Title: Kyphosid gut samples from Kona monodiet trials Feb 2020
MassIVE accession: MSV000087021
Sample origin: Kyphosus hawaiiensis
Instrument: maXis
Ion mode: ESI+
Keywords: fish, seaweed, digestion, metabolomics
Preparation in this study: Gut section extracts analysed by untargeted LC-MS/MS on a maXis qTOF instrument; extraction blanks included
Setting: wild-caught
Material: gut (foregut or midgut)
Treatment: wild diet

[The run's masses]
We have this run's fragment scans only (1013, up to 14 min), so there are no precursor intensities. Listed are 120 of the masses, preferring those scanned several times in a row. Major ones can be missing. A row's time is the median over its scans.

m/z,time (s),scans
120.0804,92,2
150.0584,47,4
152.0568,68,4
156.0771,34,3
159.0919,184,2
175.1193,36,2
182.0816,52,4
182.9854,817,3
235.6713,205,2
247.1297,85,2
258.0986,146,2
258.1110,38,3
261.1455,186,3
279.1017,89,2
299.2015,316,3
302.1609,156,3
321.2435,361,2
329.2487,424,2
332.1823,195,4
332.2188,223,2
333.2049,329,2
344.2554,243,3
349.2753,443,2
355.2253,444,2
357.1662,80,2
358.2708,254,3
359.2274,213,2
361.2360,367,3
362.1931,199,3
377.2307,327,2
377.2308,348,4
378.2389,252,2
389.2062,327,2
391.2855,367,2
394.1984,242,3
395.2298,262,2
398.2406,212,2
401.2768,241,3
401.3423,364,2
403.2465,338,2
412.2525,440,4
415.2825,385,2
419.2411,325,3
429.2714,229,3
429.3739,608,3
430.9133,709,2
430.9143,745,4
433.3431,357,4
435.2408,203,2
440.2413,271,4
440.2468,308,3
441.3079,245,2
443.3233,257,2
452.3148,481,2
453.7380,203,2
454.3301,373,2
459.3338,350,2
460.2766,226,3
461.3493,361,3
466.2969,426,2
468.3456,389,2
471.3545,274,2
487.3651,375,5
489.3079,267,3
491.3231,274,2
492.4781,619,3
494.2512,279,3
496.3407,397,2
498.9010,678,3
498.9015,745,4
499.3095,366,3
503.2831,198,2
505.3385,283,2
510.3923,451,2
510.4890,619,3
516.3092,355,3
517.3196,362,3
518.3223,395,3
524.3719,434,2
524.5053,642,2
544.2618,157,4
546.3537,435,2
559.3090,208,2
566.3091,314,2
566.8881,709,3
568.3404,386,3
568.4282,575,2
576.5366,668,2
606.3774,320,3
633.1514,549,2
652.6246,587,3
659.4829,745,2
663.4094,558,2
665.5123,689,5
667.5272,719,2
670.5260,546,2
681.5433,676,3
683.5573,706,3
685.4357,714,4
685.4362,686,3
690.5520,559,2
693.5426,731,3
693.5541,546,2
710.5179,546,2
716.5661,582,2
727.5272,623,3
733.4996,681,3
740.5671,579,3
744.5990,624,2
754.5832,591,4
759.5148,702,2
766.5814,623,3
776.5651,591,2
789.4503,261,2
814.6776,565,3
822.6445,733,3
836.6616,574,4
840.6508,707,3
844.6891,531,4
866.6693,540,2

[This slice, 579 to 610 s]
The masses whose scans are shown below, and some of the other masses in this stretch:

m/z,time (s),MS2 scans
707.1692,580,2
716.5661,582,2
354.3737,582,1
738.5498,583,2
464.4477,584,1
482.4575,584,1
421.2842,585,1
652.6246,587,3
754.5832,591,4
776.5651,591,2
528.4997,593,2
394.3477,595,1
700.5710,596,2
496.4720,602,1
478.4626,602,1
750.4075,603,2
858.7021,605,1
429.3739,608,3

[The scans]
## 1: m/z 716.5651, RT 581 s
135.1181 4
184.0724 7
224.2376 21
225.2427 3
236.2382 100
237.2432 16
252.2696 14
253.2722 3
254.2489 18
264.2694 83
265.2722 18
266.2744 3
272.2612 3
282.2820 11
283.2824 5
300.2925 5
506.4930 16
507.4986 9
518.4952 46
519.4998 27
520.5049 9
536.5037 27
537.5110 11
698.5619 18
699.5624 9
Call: Tentative composition C40H78NO9+. A better scan would help confirm this.

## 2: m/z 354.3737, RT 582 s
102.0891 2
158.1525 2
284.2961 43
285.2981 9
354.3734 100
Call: Composition C23H48NO+; not identified further. A better scan would help confirm this.

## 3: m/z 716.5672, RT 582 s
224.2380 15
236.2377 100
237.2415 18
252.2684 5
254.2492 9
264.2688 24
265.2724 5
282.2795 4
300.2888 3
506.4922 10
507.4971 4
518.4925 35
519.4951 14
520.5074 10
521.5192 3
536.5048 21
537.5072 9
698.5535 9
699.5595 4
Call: Likely formula C40H77NO9 ([M+H]+, ion C40H78NO9+). Class: Sphingolipids.
Assigned peaks: 698.5535 C40H76NO8+ loss of H2O; 536.5048 C34H66NO3+; 520.5074 C34H66NO2+; 518.4925 C34H64NO2+; 506.4922 C33H64NO2+; 282.2795 C18H36NO+; 264.2688 C18H34N+; 252.2684 C17H34N+; 236.2377 C16H30N+; 224.2380 C15H30N+

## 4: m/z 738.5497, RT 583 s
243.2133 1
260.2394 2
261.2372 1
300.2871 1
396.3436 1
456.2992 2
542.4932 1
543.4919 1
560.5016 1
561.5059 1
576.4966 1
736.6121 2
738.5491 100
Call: Appears at about the same time as scan 3, and the two masses fit one molecule, C40H77NO9, as [M+H]+ there and [M+Na]+ here. So this ion is probably C40H77NNaO9+.

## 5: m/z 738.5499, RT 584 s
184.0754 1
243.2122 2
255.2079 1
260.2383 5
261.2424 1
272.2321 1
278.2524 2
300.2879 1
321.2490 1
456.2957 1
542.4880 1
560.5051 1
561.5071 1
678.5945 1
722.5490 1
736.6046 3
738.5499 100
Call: Appears at about the same time as scan 3, and together they fit one molecule, C40H77NO9, as [M+H]+ there and [M+Na]+ here. So this ion is probably C40H77NNaO9+.

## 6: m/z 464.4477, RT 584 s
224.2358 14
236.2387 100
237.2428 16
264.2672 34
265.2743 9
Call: [M+H-H2O]+ of Cer 30:1;O2, C30H59NO3 (rule-based lipid annotation).
Assigned peaks: 264.2672 C18H34N+

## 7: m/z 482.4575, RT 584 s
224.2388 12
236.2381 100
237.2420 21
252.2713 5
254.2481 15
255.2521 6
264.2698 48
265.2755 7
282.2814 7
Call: Comes out with scan 6, and the two masses fit one molecule, C30H59NO3, as [M+H-H2O]+ there and [M+H]+ here. The ion is then C30H60NO3+.

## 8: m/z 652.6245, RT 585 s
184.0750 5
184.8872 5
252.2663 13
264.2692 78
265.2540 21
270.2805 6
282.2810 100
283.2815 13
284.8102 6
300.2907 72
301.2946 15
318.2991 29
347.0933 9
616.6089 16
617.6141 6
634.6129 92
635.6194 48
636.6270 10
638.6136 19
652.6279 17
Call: Composition C41H82NO4+; not identified further.

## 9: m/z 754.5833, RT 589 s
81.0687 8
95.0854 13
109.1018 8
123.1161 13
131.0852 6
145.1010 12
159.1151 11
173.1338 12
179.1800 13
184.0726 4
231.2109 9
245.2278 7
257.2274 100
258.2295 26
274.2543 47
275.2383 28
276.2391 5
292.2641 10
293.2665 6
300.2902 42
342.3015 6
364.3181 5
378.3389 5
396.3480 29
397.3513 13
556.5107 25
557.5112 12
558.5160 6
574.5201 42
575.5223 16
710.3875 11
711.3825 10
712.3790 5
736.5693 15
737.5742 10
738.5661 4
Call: Composition C43H80NO9+; not identified further.

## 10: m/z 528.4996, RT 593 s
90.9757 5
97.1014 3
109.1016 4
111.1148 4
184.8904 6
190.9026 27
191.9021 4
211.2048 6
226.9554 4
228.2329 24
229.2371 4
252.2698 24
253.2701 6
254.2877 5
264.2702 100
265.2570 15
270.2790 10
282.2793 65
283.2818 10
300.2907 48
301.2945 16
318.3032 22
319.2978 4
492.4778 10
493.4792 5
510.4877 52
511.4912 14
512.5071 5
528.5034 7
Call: Composition C32H66NO4+; not identified further. A better scan would help confirm this.

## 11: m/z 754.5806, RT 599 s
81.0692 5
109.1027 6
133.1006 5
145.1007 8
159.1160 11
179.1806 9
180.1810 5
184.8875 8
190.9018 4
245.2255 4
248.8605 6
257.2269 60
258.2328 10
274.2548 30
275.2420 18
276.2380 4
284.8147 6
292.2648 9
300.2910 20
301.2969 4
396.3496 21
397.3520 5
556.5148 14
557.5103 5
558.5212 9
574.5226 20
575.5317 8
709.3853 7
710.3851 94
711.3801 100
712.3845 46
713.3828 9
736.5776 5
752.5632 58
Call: Tentative composition C43H80NO9+.

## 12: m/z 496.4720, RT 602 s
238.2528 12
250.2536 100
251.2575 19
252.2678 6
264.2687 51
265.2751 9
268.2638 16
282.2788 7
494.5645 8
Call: Cer 31:1;O2, C31H61NO3, [M+H]+; ceramide by its class-specific fragments. Only the total of carbons and double bonds is known.
Assigned peaks: 282.2788 C18H36NO+; 268.2638 C17H34NO+; 264.2687 C18H34N+; 252.2678 C17H34N+; 250.2536 C17H32N+; 238.2528 C16H32N+

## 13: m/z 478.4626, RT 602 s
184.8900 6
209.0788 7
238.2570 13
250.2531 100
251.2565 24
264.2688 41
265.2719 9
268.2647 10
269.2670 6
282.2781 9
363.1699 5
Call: Appears at about the same time as scan 12, and together they fit one molecule, C31H61NO3, as [M+H]+ there and [M+H-H2O]+ here. Fragments are those of a ceramide. Mass fits Cer 31:1;O2, C31H61NO3, as [M+H-H2O]+. Sum composition; the individual chains are not resolved.
Assigned peaks: 282.2781 C18H36NO+; 264.2688 C18H34N+; 250.2531 C17H32N+

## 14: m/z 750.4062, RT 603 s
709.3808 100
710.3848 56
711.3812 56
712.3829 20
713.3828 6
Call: Ranked ion formulas (unconfirmed): C39H60NO13+ 0.14.

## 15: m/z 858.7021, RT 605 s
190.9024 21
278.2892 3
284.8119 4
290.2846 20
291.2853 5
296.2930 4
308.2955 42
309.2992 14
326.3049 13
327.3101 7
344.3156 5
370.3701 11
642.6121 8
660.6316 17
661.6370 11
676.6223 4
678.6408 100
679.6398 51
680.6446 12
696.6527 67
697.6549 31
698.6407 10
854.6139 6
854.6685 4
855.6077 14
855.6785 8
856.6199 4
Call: Tentatively the lipid HexCer 43:1;O4 (C49H95NO10, [M+H]+).
Assigned peaks: 679.6398 C47H83O2+; 678.6408 C43H84NO4+; 344.3156 C20H42NO3+; 326.3049 C20H40NO2+; 308.2955 C20H38NO+; 290.2846 C20H36N+

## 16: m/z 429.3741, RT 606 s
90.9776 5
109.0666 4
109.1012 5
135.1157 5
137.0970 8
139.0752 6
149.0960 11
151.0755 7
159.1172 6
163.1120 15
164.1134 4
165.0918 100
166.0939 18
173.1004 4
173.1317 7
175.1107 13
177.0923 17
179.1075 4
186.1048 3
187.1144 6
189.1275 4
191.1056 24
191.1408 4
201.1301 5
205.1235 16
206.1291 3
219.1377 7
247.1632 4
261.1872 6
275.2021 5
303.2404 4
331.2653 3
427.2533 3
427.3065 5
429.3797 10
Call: Composition C29H49O2+; not identified further. Class: Prenol lipids. A better scan would help confirm this.
Possible structures for C29H48O2 [M+H]+ (probability): Cc1c(C)c2c(c(C)c1O)CCC(C)(C=CCC(C)CCCC(C)CCCC(C)C)O2 23%; none of these 77%
Assigned peaks: 219.1377 C14H19O2+; 191.1056 C12H15O2+; 175.1107 C12H15O+; 173.1317 C13H17+; 165.0918 C10H13O2+; 163.1120 C11H15O+; 159.1172 C12H15+; 151.0755 C9H11O2+; 149.0960 C10H13O+; 139.0752 C8H11O2+; 135.1157 C10H15+; 109.1012 C8H13+

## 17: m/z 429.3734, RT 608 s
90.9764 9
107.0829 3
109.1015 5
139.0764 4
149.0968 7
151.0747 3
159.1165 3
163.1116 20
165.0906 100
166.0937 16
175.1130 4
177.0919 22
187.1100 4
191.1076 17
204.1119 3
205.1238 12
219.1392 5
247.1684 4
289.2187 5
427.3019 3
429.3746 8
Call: Composition C29H49O2+; not identified further. Class: Prenol lipids. A better scan would help confirm this.
Assigned peaks: 429.3746 C29H49O2+ precursor; 165.0906 C10H13O2+; 163.1116 C11H15O+; 149.0968 C10H13O+; 109.1015 C8H13+

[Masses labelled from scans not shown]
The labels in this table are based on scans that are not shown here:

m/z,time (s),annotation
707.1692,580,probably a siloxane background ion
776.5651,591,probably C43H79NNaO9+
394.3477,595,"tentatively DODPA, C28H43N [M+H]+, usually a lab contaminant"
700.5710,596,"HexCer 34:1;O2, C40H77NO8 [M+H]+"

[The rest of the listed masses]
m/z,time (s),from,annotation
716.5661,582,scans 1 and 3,probably C40H77NO9 [M+H]+
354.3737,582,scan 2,probably C23H48NO+
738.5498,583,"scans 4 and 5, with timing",probably [M+Na]+ of the molecule that gives 716.5661 (C40H77NO9)
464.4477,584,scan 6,"Cer 30:1;O2, C30H59NO3 [M+H-H2O]+"
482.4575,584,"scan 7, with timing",probably [M+H]+ of the molecule that gives 464.4477 (Cer 30:1;O2)
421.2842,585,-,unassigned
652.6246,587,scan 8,probably C41H82NO4+
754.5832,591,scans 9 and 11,probably C43H80NO9+
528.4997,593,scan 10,probably C32H66NO4+
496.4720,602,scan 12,"Cer 31:1;O2, C31H61NO3 [M+H]+"
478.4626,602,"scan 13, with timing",probably [M+H-H2O]+ of the molecule that gives 496.4720 (Cer 31:1;O2)
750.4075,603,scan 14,unassigned
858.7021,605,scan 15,"tentatively HexCer 43:1;O4, C49H95NO10 [M+H]+"
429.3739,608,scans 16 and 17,probably C29H49O2+

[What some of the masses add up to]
- At 582 s, 2 masses probably come from one molecule, C40H77NO9: 716.5661 [M+H]+ and 738.5498 [M+Na]+.
- At 584 s, 2 masses probably come from one molecule, Cer 30:1;O2 (C30H59NO3): 464.4477 [M+H-H2O]+ and 482.4575 [M+H]+.
- At 602 s, 2 masses probably come from one molecule, Cer 31:1;O2 (C31H61NO3): 496.4720 [M+H]+ and 478.4626 [M+H-H2O]+.